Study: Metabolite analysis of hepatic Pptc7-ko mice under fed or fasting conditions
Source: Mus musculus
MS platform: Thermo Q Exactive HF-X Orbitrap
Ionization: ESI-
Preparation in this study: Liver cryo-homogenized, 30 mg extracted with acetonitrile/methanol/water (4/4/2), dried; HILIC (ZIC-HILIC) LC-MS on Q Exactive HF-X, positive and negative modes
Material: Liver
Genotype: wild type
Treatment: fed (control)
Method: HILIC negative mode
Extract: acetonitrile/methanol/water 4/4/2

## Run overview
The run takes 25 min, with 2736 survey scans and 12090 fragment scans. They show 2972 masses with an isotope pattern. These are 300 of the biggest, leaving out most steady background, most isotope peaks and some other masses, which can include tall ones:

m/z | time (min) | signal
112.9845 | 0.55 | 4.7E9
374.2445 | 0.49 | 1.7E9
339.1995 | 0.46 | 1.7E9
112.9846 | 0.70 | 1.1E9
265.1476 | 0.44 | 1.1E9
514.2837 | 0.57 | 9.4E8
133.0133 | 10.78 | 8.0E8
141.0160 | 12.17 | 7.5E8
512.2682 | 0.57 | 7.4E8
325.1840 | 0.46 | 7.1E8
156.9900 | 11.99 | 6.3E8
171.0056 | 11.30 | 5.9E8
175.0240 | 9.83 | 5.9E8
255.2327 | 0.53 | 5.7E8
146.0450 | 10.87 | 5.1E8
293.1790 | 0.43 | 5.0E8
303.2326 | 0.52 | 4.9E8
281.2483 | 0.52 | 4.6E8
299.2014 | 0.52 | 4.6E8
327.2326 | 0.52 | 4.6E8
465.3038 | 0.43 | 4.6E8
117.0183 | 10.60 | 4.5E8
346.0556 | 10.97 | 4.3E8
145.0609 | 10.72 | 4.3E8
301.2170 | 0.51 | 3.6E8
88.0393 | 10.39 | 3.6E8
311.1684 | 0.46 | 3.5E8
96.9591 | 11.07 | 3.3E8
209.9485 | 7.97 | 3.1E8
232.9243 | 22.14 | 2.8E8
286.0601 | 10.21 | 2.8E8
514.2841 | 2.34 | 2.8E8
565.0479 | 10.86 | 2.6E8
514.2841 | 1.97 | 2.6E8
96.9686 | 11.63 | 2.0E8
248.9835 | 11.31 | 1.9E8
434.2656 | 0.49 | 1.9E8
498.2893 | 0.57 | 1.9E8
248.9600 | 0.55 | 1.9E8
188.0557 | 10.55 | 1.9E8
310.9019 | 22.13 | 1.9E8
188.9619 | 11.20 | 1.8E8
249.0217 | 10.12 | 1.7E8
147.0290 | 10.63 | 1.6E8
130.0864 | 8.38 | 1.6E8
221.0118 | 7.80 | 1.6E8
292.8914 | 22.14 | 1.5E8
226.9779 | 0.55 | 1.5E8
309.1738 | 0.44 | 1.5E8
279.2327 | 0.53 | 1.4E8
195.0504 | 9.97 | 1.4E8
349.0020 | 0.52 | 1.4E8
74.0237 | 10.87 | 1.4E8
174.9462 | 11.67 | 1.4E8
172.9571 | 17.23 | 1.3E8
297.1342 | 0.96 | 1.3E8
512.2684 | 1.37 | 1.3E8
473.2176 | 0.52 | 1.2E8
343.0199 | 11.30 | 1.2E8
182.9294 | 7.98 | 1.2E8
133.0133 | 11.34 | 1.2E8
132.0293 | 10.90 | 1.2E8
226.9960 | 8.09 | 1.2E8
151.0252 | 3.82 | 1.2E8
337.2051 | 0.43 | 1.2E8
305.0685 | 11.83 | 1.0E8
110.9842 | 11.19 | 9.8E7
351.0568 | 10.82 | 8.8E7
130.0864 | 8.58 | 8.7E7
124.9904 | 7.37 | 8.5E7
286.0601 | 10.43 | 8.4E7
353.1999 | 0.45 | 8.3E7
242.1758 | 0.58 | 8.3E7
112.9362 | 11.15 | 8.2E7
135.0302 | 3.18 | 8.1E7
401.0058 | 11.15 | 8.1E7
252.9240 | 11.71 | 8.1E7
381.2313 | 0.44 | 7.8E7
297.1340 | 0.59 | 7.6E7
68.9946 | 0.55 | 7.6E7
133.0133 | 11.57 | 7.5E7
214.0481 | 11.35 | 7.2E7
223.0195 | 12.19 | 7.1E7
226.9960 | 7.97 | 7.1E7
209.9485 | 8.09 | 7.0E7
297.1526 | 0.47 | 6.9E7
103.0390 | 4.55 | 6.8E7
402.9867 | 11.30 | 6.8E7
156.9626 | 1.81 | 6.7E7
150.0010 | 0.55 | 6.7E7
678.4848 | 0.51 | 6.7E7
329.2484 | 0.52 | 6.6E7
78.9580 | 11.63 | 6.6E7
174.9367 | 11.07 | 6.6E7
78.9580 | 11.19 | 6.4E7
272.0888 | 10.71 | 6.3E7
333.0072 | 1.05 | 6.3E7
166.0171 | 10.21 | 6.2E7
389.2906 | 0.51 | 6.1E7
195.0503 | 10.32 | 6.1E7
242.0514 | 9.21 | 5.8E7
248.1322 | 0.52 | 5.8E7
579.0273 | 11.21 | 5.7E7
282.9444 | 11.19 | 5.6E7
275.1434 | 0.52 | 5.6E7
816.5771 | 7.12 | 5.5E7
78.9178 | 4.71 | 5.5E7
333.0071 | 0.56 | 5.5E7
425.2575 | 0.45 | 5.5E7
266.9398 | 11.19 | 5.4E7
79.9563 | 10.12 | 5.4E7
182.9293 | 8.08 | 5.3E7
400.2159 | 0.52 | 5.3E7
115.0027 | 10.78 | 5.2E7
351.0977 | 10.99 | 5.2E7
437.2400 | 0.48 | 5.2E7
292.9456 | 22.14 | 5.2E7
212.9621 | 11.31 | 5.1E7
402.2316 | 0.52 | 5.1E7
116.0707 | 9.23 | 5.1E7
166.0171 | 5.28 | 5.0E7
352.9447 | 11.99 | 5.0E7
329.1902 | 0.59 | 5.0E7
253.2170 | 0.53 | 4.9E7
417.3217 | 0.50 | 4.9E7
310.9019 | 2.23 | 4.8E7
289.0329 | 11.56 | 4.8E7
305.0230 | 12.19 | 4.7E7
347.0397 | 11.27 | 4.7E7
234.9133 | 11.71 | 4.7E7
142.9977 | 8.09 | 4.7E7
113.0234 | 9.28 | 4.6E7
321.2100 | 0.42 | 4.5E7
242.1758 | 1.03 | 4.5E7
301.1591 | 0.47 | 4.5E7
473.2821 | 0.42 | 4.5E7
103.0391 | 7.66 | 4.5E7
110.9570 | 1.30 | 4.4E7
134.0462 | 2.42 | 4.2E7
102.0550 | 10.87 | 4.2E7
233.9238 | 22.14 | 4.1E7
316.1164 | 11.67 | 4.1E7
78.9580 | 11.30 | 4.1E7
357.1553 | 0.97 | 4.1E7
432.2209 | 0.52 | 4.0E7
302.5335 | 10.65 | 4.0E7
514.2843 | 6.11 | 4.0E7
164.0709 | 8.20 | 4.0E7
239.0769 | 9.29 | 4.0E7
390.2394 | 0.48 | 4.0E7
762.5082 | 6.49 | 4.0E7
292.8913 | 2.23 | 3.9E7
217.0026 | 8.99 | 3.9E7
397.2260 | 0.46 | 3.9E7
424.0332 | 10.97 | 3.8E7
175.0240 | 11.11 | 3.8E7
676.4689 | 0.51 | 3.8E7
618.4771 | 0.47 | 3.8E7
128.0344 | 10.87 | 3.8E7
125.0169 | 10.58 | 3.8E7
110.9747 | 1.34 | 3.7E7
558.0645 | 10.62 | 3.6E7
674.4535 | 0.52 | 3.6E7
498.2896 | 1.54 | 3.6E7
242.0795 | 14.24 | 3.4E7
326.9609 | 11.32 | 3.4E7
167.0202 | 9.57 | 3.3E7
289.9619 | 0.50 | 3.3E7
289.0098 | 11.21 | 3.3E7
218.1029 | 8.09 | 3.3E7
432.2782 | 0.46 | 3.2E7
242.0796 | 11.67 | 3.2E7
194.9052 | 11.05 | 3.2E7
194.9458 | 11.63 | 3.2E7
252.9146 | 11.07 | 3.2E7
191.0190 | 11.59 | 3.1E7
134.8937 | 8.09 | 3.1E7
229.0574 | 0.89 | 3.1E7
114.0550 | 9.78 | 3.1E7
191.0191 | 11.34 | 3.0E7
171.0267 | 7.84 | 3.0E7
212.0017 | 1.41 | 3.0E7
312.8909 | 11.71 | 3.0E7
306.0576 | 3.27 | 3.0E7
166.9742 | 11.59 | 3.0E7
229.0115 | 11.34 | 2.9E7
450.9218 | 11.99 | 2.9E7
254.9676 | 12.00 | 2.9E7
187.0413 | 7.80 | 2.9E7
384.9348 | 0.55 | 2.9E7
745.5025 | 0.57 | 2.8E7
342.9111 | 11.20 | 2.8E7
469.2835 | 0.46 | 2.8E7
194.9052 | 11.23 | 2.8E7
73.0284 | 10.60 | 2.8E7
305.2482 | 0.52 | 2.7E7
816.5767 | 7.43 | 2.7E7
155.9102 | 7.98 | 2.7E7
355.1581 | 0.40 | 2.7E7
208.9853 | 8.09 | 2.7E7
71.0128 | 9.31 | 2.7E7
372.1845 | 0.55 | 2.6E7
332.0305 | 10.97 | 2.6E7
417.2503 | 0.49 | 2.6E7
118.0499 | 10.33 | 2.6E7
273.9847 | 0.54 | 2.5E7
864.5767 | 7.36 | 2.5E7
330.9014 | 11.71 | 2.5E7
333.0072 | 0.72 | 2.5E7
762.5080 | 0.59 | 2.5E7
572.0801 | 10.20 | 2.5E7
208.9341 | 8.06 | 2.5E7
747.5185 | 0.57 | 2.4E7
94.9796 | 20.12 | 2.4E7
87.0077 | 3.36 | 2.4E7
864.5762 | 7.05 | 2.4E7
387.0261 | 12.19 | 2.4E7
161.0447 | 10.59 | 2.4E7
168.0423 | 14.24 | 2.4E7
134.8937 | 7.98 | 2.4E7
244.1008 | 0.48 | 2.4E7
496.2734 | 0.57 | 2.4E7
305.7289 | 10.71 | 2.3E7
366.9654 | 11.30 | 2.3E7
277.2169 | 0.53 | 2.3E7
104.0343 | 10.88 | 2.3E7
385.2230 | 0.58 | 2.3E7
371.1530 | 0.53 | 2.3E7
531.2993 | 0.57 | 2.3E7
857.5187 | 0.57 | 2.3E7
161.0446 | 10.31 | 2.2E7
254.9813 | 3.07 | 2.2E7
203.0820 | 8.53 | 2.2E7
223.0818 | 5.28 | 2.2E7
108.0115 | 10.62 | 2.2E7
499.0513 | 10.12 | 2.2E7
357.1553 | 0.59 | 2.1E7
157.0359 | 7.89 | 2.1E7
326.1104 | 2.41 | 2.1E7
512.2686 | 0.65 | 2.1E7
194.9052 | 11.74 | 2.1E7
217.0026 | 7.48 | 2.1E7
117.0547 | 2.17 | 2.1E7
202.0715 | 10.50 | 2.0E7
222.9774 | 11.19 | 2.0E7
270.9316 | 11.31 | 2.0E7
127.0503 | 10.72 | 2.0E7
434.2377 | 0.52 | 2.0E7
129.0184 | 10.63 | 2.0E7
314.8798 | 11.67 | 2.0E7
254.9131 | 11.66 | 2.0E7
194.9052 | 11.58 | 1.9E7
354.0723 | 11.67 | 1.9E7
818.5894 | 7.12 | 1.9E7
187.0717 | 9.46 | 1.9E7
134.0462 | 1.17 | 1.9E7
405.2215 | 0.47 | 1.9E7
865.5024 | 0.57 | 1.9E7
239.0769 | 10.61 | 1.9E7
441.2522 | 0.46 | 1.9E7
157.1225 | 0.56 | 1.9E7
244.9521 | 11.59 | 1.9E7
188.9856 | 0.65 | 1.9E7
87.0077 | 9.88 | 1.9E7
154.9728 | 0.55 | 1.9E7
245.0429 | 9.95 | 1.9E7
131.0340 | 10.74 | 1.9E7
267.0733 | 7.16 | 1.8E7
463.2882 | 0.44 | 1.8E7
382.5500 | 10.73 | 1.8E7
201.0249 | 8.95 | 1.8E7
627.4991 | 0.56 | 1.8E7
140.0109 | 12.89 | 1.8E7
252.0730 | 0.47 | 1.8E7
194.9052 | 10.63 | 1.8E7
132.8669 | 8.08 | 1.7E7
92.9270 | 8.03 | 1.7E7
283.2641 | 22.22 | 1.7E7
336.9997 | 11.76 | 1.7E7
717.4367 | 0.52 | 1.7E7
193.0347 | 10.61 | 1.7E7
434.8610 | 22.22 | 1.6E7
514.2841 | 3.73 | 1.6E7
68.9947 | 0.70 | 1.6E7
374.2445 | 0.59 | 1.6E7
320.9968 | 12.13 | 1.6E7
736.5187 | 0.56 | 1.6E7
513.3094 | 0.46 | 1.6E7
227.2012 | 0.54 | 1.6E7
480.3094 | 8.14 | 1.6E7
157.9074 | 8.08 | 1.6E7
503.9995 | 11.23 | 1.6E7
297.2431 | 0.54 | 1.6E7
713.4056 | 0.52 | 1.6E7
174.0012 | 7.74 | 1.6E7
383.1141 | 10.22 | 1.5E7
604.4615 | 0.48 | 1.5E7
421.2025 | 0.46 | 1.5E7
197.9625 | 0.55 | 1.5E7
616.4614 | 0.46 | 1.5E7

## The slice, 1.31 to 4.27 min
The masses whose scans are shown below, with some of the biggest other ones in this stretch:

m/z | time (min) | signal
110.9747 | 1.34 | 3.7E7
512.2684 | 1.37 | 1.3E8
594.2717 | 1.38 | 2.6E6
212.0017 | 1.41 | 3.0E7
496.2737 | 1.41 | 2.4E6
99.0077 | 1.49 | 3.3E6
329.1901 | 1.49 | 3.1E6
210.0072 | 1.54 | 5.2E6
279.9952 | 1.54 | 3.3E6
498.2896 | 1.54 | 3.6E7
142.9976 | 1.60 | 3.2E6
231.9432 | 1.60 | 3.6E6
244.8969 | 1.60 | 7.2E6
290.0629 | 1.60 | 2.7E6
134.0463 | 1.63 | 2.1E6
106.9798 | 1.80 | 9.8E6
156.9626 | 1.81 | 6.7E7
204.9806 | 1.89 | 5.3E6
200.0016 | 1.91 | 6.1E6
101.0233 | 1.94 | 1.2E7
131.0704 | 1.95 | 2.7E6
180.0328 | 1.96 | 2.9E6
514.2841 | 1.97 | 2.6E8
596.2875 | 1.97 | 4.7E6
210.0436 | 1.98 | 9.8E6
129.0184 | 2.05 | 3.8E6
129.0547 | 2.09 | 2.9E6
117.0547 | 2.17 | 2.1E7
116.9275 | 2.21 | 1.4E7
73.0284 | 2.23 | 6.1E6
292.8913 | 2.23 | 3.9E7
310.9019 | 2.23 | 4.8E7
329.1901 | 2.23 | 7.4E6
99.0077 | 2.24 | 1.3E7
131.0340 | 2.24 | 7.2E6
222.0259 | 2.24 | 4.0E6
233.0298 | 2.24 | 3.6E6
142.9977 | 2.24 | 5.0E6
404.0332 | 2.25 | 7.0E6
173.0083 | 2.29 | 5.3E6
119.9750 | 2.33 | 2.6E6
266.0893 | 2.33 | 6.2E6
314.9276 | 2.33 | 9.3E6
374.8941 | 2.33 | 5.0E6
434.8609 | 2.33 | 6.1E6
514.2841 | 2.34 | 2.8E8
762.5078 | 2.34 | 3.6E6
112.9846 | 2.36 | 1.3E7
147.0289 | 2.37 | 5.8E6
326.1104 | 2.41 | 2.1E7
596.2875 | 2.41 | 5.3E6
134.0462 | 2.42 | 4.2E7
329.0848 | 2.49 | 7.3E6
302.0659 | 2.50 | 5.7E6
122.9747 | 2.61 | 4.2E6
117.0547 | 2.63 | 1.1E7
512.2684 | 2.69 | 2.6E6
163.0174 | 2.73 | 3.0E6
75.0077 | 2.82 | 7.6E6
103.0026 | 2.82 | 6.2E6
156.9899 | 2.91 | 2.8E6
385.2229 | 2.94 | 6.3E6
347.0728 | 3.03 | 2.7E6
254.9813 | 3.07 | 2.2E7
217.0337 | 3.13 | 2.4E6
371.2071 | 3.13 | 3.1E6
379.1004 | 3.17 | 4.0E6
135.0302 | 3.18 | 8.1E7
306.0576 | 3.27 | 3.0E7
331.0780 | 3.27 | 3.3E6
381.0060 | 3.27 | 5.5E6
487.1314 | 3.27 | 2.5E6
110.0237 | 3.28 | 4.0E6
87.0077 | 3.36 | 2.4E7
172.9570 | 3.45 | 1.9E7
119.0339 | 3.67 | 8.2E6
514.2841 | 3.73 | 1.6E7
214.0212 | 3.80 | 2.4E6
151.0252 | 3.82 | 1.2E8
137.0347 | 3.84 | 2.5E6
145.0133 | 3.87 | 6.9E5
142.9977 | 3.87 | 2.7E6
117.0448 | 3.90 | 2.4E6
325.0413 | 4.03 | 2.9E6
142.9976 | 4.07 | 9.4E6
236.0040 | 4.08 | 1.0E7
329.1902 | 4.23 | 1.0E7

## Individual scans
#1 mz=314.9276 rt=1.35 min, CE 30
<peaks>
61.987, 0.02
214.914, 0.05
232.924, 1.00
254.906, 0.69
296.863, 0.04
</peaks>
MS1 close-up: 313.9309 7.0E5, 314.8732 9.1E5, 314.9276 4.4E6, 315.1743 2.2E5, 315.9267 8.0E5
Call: Likely inorganic or metal-containing ion. Estimated probability 0.80.

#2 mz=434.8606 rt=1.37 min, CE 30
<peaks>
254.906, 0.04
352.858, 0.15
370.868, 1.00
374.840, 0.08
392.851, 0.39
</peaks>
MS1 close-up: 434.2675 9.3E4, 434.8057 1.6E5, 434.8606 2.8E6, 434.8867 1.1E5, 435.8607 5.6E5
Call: Likely inorganic or metal-containing ion. Estimated probability 0.80.

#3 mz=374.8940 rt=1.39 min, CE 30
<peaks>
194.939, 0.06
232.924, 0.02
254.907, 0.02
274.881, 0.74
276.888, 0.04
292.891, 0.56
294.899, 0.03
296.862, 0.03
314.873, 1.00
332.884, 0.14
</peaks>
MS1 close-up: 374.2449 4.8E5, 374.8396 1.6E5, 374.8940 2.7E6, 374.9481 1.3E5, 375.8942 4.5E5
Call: Likely inorganic or metal-containing ion. Estimated probability 0.80.

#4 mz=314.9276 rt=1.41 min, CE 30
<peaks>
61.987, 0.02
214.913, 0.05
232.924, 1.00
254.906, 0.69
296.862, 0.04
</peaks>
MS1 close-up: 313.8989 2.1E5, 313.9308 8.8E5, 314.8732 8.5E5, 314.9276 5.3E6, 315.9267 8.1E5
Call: Likely inorganic or metal-containing ion. Estimated probability 0.80.

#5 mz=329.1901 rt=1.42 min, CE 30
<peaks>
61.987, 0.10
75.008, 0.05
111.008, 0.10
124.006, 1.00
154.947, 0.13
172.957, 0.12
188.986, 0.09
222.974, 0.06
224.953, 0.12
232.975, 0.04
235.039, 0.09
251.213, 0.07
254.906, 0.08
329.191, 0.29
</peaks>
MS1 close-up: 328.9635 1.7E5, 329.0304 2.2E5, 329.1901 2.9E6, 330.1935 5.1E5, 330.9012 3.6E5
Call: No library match. Candidate ion formulas, none certain: C16H29N2O3S- 0.12.

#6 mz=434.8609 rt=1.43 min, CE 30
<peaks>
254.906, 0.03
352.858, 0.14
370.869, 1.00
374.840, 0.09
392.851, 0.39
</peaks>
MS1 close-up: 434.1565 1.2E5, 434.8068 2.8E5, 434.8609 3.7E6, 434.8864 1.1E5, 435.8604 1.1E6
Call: Likely inorganic or metal-containing ion. Estimated probability 0.80.

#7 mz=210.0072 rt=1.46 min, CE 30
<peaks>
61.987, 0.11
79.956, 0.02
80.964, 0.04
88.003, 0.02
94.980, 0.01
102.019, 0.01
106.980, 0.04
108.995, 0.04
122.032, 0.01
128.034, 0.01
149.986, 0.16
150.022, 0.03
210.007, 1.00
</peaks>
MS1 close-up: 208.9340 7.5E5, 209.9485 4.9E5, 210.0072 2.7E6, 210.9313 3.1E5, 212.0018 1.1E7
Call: The ion is C5H8NO6S-. Estimated probability 1.00.
Annotated peaks:
- 80.964: HO3S-
- 88.003: C2H2NO3-
- 94.980: CH3O3S-
- 102.019: C3H4NO3-
- 106.980: C2H3O3S-
- 108.995: C2H5O3S-
- 149.986: C3H4NO4S- (loss of C2H4O2)
- 210.007: C5H8NO6S- (precursor)

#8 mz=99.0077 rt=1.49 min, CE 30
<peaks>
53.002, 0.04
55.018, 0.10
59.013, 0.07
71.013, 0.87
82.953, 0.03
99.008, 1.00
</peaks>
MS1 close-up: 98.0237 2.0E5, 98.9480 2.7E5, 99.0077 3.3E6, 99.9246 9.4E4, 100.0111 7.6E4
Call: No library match. Formula: undetermined. Losses from the precursor: CO to 71.013, CO2 to 55.018.

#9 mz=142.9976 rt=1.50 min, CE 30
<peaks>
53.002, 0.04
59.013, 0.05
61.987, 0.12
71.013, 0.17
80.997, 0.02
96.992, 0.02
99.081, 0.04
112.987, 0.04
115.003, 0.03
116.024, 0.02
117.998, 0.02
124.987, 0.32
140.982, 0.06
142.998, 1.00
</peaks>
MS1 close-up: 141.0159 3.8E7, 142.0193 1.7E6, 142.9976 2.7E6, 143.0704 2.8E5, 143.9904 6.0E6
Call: The ion is C5H3O5-. Estimated probability 1.00.
Annotated peaks:
- 53.002: C3HO- (loss of C2H2O4)
- 59.013: C2H3O2- (loss of C3O3)
- 71.013: C3H3O2- (loss of C2O3)
- 80.997: C4HO2- (loss of CH2O3)
- 96.992: C4HO3- (loss of CH2O2)
- 112.987: C4HO4- (loss of CH2O)
- 115.003: C4H3O4- (loss of CO)
- 142.998: C5H3O5- (precursor)

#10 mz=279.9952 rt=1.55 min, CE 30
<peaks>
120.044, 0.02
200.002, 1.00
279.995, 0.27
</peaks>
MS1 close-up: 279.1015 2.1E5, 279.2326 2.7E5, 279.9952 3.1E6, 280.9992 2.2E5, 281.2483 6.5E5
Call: Ion C8H10NO6S2-, likely [M-H]- of C8H11NO6S2; structure open. Estimated probability 0.98.
Annotated peaks:
- 200.002: C7H6NO4S- (loss of CH4O2S)
- 279.995: C8H10NO6S2- (precursor)

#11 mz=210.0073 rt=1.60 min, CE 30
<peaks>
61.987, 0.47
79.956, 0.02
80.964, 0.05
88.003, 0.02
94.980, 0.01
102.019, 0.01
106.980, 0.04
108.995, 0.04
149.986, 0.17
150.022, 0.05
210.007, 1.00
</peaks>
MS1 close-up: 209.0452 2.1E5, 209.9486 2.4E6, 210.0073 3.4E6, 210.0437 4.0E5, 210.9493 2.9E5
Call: The ion is C5H8NO6S-. Estimated probability 1.00. Likely class: Carboxylic acids and derivatives.
Annotated peaks:
- 80.964: HO3S-
- 106.980: C2H3O3S-
- 108.995: C2H5O3S-
- 149.986: C3H4NO4S- (loss of C2H4O2)
- 210.007: C5H8NO6S- (precursor)

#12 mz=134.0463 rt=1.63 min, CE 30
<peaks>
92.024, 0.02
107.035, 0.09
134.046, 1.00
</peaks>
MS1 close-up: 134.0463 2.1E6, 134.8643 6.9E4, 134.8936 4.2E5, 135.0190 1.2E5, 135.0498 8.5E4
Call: Likely inorganic or metal-containing ion. This scan alone may not settle the call. Estimated probability 0.76.

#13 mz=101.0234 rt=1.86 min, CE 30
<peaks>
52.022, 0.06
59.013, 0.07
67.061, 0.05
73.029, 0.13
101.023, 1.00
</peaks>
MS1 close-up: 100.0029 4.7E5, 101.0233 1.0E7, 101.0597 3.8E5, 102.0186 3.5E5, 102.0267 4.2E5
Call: Tentative composition C4H5O3-. Estimated probability 0.89.
Annotated peaks:
- 59.013: C2H3O2- (loss of C2H2O)
- 73.029: C3H5O2- (loss of CO)
- 101.023: C4H5O3- (precursor)

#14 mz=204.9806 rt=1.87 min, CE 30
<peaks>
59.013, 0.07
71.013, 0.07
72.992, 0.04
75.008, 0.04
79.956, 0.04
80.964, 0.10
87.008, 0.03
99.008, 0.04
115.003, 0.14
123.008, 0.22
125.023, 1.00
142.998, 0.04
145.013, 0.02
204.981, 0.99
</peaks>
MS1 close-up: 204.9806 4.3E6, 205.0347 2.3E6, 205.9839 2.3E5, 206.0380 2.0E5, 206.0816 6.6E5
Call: Ion C6H5O6S-, likely [M-H]- of C6H6O6S; structure open. Estimated probability 0.94. Likely class: Organic sulfuric acids and derivatives.
Annotated peaks:
- 59.013: C2H3O2-
- 71.013: C3H3O2-
- 80.964: HO3S-
- 99.008: C4H3O3-
- 115.003: C4H3O4- (loss of C2H2O2S)
- 125.023: C6H5O3- (loss of SO3)
- 204.981: C6H5O6S- (precursor)
Ranked candidates for C6H6O6S [M-H]-:
- Pyrogallol-2-O-sulfate, O=S(=O)(O)Oc1c(O)cccc1O 6%
- 4-hydroxycatechol sulfate, O=S(=O)(O)Oc1cc(O)ccc1O 6%
- Pyrogallol-1-O-sulphate, O=S(=O)(O)Oc1cccc(O)c1O 4%
- (3,4-dihydroxyphenyl) hydrogen sulfate, O=S(=O)(O)Oc1ccc(O)c(O)c1 (in silico) 4%
- something else 80%

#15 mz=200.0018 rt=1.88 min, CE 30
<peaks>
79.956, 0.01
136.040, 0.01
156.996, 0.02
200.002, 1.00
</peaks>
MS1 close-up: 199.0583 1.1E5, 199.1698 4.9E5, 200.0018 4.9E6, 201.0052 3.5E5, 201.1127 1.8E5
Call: Ion C7H6NO4S-, likely [M-H]- of C7H7NO4S; structure open. Estimated probability 1.00. Likely class: Benzene and substituted derivatives.
Annotated peaks:
- 136.040: C7H6NO2- (loss of O2S)
- 156.996: C6H5O3S- (loss of HNCO)
- 200.002: C7H6NO4S- (precursor)
Ranked candidates for C7H7NO4S [M-H]-:
- 2-carbamoylbenzenesulfonic acid, NC(=O)c1ccccc1S(=O)(=O)O 12%
- 3-carbamoylbenzene-1-sulfonic acid, NC(=O)c1cccc(S(=O)(=O)O)c1 11%
- 4-carbamoylbenzenesulfonic acid, NC(=O)c1ccc(S(=O)(=O)O)cc1 4%
- something else 73%

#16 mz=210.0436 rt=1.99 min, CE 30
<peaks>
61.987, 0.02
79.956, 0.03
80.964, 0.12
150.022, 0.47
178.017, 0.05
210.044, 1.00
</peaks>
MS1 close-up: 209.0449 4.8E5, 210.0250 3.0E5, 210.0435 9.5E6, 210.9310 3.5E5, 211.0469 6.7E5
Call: The ion is C6H12NO5S-. Estimated probability 1.00. Likely class: Carboxylic acids and derivatives.
Annotated peaks:
- 80.964: HO3S-
- 150.022: C4H8NO3S- (loss of C2H4O2)
- 178.017: C5H8NO4S- (loss of CH4O)
- 210.044: C6H12NO5S- (precursor)

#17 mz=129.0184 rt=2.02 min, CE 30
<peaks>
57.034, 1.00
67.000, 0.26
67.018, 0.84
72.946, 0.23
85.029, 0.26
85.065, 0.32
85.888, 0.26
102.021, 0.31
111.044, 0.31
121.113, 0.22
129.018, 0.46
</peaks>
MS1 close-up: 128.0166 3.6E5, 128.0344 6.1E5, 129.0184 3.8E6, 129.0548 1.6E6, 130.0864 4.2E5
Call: The ion is C5H5O4-. Estimated probability 0.92.
Annotated peaks:
- 57.034: C3H5O- (loss of C2O3)
- 67.018: C4H3O- (loss of CH2O3)
- 85.029: C4H5O2- (loss of CO2)
- 129.018: C5H5O4- (precursor)

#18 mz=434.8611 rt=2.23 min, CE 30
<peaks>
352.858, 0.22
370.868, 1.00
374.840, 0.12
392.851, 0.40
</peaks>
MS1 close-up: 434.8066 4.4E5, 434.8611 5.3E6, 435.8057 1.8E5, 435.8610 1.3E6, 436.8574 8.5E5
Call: Likely inorganic or metal-containing ion. Estimated probability 0.80.

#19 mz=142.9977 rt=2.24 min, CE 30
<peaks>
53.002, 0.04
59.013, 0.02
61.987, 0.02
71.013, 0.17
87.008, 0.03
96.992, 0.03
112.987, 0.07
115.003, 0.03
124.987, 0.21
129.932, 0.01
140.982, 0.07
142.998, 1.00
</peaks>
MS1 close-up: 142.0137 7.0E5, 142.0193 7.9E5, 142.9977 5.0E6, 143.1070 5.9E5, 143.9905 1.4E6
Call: The ion is C5H3O5-. Estimated probability 1.00.
Annotated peaks:
- 53.002: C3HO- (loss of C2H2O4)
- 59.013: C2H3O2- (loss of C3O3)
- 71.013: C3H3O2- (loss of C2O3)
- 87.008: C3H3O3- (loss of C2O2)
- 96.992: C4HO3- (loss of CH2O2)
- 112.987: C4HO4- (loss of CH2O)
- 115.003: C4H3O4- (loss of CO)
- 142.998: C5H3O5- (precursor)

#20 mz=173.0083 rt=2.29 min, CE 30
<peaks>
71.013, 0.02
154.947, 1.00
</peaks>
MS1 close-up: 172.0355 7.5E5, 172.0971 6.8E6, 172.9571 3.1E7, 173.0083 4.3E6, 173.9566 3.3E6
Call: Tentative composition C6H5O6-. This spectrum alone may not be enough to confirm it. Much of the strong signal is not assigned to this ion. The spectrum may be mixed.

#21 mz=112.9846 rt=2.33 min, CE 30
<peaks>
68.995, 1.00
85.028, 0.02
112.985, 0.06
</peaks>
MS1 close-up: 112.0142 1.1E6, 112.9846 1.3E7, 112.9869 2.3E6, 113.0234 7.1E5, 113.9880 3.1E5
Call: Likely Trifluoroacetic acid, O=C(O)C(F)(F)F (C2HF3O2, [M-H]-). Estimated probability 0.77. Likely class: Carboxylic acids and derivatives. This scan alone may not settle the call.
Annotated peaks:
- 68.995: CF3- (loss of CO2)
- 112.985: C2F3O2- (precursor)
Ranked candidates for C2HF3O2 [M-H]-:
- Trifluoroacetic acid, O=C(O)C(F)(F)F 77%
- something else 23%

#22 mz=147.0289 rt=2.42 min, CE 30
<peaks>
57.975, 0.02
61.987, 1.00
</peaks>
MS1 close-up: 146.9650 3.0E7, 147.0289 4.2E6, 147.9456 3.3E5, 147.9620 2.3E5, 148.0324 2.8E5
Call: Likely inorganic or metal-containing ion. Estimated probability 0.65. The spectrum may be mixed.

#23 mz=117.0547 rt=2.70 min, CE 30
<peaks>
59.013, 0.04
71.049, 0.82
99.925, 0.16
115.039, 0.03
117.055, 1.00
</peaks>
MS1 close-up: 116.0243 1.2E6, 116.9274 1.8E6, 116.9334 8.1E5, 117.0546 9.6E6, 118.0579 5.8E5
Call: The ion is C5H9O3-. Estimated probability 1.00. Likely class: Fatty Acyls.
Annotated peaks:
- 59.013: C2H3O2- (loss of C3H6O)
- 71.049: C4H7O- (loss of CH2O2)
- 117.055: C5H9O3- (precursor)

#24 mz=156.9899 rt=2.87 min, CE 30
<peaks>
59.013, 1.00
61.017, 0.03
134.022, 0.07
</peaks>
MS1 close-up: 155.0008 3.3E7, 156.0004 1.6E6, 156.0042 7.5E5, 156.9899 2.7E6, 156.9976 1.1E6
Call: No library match. Formula: undetermined. Losses from the precursor: H3PO4 to 59.013. The spectrum may be mixed.

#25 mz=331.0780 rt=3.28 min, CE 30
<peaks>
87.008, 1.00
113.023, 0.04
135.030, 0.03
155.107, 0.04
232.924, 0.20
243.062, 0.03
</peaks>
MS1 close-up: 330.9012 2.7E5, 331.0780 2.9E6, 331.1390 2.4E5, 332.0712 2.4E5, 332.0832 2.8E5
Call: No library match. Candidate ion formulas, none certain: C10H20O10P- 0.21; C13H19N2O4S2- 0.09.

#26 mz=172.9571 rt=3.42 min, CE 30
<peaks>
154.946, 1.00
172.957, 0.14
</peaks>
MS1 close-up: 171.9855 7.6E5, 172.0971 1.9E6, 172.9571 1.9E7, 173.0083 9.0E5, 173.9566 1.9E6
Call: Likely inorganic or metal-containing ion. Estimated probability 0.80.

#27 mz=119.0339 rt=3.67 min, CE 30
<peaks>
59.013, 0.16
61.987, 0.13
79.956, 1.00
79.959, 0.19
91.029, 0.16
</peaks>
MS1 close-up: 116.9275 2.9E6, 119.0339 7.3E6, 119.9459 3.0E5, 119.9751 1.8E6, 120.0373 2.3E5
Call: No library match. Formula: undetermined. Losses from the precursor: C2H4O2 to 59.013.

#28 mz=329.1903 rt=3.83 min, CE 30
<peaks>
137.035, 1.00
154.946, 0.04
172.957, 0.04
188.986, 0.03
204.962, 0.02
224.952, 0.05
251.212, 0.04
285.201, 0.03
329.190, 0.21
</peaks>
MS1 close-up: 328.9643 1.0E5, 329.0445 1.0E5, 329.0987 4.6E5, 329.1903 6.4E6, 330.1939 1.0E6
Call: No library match. Candidate ion formulas, none certain: C16H29N2O3S- 0.45.

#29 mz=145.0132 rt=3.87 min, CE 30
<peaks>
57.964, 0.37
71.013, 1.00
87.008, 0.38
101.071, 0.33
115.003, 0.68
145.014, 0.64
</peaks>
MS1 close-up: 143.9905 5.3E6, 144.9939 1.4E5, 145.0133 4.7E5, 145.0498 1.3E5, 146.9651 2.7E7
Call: The ion is C5H5O5-. Estimated probability 0.91.
Annotated peaks:
- 71.013: C3H3O2- (loss of C2H2O3)
- 87.008: C3H3O3- (loss of C2H2O2)
- 115.003: C4H3O4- (loss of CH2O)
- 145.014: C5H5O5- (precursor)

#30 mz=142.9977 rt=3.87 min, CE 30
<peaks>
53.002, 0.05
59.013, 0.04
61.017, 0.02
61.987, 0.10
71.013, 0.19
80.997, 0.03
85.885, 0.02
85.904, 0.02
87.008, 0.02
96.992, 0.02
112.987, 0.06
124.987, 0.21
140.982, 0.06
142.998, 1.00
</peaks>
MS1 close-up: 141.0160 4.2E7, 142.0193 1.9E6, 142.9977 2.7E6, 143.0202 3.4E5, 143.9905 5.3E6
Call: The ion is C5H3O5-. Estimated probability 1.00.
Annotated peaks:
- 53.002: C3HO- (loss of C2H2O4)
- 59.013: C2H3O2- (loss of C3O3)
- 71.013: C3H3O2- (loss of C2O3)
- 80.997: C4HO2- (loss of CH2O3)
- 87.008: C3H3O3- (loss of C2O2)
- 96.992: C4HO3- (loss of CH2O2)
- 112.987: C4HO4- (loss of CH2O)
- 142.998: C5H3O5- (precursor)

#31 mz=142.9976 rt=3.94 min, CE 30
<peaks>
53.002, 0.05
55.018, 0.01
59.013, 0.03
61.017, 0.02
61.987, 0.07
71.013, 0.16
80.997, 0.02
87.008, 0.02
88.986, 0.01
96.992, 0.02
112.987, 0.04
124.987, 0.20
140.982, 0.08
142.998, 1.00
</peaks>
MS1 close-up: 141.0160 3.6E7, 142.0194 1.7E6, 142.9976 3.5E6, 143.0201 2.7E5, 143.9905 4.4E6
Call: The ion is C5H3O5-. Estimated probability 1.00.
Annotated peaks:
- 53.002: C3HO- (loss of C2H2O4)
- 55.018: C3H3O- (loss of C2O4)
- 59.013: C2H3O2- (loss of C3O3)
- 71.013: C3H3O2- (loss of C2O3)
- 80.997: C4HO2- (loss of CH2O3)
- 87.008: C3H3O3- (loss of C2O2)
- 88.986: C2HO4- (loss of C3H2O)
- 96.992: C4HO3- (loss of CH2O2)
- 112.987: C4HO4- (loss of CH2O)
- 142.998: C5H3O5- (precursor)

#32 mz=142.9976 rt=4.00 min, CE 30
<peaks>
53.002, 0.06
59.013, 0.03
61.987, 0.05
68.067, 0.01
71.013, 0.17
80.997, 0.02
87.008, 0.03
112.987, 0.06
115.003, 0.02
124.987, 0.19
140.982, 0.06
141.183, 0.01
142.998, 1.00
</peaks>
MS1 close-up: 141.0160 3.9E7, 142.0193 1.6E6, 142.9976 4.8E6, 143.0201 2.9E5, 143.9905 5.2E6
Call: The ion is C5H3O5-. Estimated probability 1.00.
Annotated peaks:
- 53.002: C3HO- (loss of C2H2O4)
- 59.013: C2H3O2- (loss of C3O3)
- 71.013: C3H3O2- (loss of C2O3)
- 80.997: C4HO2- (loss of CH2O3)
- 87.008: C3H3O3- (loss of C2O2)
- 112.987: C4HO4- (loss of CH2O)
- 115.003: C4H3O4- (loss of CO)
- 142.998: C5H3O5- (precursor)

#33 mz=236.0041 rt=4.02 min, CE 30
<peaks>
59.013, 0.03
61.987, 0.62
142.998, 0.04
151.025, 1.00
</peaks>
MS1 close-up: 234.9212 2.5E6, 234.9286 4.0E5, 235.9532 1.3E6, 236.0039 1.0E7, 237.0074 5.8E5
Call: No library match. Candidate ion formulas, none certain: C7H10NO4S2- 0.28.

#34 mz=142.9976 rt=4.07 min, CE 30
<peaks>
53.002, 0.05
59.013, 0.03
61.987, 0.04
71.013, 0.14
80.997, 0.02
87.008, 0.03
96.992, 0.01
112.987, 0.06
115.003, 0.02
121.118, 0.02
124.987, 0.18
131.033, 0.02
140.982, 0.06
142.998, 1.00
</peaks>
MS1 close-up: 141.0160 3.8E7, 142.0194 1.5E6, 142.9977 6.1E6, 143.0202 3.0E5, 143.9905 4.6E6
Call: The ion is C5H3O5-. Estimated probability 1.00.
Annotated peaks:
- 53.002: C3HO- (loss of C2H2O4)
- 59.013: C2H3O2- (loss of C3O3)
- 71.013: C3H3O2- (loss of C2O3)
- 80.997: C4HO2- (loss of CH2O3)
- 87.008: C3H3O3- (loss of C2O2)
- 96.992: C4HO3- (loss of CH2O2)
- 112.987: C4HO4- (loss of CH2O)
- 115.003: C4H3O4- (loss of CO)
- 142.998: C5H3O5- (precursor)

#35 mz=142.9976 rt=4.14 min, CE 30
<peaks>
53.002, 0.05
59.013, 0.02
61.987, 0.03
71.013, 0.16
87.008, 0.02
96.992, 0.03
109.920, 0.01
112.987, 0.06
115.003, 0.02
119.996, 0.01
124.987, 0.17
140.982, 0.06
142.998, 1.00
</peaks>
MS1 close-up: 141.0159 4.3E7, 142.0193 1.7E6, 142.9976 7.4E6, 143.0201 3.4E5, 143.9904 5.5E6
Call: The ion is C5H3O5-. Estimated probability 1.00.
Annotated peaks:
- 53.002: C3HO- (loss of C2H2O4)
- 59.013: C2H3O2- (loss of C3O3)
- 71.013: C3H3O2- (loss of C2O3)
- 87.008: C3H3O3- (loss of C2O2)
- 96.992: C4HO3- (loss of CH2O2)
- 112.987: C4HO4- (loss of CH2O)
- 115.003: C4H3O4- (loss of CO)
- 142.998: C5H3O5- (precursor)

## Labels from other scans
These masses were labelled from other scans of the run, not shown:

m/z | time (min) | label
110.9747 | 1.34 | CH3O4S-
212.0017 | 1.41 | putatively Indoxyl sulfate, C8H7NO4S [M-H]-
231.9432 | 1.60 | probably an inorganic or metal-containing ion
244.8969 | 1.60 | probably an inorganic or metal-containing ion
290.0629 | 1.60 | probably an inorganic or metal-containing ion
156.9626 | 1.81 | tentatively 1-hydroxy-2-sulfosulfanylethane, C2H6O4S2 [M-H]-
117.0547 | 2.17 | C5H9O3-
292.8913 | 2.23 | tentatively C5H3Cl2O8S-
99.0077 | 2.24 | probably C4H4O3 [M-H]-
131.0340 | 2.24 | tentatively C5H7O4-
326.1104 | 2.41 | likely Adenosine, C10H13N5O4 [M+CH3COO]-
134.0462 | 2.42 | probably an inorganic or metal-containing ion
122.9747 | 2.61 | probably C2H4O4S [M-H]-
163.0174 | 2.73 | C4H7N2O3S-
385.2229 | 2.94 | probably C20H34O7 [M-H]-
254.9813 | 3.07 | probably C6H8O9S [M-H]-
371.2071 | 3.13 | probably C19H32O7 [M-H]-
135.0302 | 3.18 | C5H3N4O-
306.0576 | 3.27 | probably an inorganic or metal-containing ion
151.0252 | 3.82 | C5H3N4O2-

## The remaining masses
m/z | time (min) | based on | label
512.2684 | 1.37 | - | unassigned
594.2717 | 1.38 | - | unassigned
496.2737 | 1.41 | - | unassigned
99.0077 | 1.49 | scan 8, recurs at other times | unassigned (perhaps background, or a peak's tail)
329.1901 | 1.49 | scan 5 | unassigned
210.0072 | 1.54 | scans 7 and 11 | C5H8NO6S-
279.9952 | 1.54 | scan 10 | probably C8H11NO6S2 [M-H]-
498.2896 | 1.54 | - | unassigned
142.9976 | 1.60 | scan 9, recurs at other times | C5H3O5- (perhaps background, or a peak's tail)
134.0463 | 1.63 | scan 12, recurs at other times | probably an inorganic or metal-containing ion (perhaps background, or a peak's tail)
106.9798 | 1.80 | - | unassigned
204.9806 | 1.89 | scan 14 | probably C6H6O6S [M-H]-
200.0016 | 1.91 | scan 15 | probably C7H7NO4S [M-H]-
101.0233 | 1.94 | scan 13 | tentatively C4H5O3-
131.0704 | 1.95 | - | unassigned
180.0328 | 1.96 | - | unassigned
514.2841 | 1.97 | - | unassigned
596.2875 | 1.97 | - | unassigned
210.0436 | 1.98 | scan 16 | C6H12NO5S-
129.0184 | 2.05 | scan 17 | C5H5O4-
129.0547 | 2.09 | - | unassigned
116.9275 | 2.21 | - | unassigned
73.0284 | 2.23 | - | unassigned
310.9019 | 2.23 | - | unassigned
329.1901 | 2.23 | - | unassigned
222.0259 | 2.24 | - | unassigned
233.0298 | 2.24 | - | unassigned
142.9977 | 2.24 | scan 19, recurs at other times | C5H3O5- (perhaps background, or a peak's tail)
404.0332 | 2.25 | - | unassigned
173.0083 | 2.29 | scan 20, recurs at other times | tentatively C6H5O6- (the spectrum may be mixed) (perhaps background, or a peak's tail)
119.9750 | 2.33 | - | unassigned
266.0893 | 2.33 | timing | probably [M-H]- of the molecule that gives 326.1104 (likely Adenosine)
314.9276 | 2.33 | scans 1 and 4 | probably an inorganic or metal-containing ion
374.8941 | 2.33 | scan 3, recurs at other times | probably an inorganic or metal-containing ion (perhaps background, or a peak's tail)
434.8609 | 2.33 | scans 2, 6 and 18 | probably an inorganic or metal-containing ion
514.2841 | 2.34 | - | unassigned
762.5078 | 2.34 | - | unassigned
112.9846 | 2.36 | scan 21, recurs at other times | likely Trifluoroacetic acid, C2HF3O2 [M-H]-, usually a lab contaminant (perhaps background, or a peak's tail)
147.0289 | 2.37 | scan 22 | probably an inorganic or metal-containing ion
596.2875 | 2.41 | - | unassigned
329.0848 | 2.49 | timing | probably [M+NO3]- of the molecule that gives 326.1104 (likely Adenosine)
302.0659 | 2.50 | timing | probably [M+Cl]- of the molecule that gives 326.1104 (likely Adenosine)
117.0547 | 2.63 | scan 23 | C5H9O3-
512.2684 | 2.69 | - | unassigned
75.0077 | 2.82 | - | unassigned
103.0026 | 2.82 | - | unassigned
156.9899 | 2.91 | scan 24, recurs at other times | unassigned (perhaps background, or a peak's tail)
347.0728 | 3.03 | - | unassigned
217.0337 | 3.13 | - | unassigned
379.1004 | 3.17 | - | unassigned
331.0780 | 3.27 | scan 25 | unassigned
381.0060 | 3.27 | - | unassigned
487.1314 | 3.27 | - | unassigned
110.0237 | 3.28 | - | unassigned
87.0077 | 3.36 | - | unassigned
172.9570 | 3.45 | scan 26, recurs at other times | probably an inorganic or metal-containing ion (perhaps background, or a peak's tail)
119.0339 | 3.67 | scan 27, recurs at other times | unassigned (perhaps background, or a peak's tail)
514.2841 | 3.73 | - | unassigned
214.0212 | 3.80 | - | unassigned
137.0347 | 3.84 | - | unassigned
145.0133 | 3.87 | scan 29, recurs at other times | C5H5O5- (perhaps background, or a peak's tail)
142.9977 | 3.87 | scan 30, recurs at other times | C5H3O5- (perhaps background, or a peak's tail)
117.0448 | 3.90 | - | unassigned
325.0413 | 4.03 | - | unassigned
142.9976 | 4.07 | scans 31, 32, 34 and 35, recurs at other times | C5H3O5- (perhaps background, or a peak's tail)
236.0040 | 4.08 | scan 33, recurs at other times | unassigned (perhaps background, or a peak's tail)
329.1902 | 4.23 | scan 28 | unassigned

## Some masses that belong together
- At 2.41 min, 4 masses probably come from one molecule, likely Adenosine (C10H13N5O4): 326.1104 [M+CH3COO]-, 266.0893 [M-H]-, 302.0659 [M+Cl]- and 329.0848 [M+NO3]-.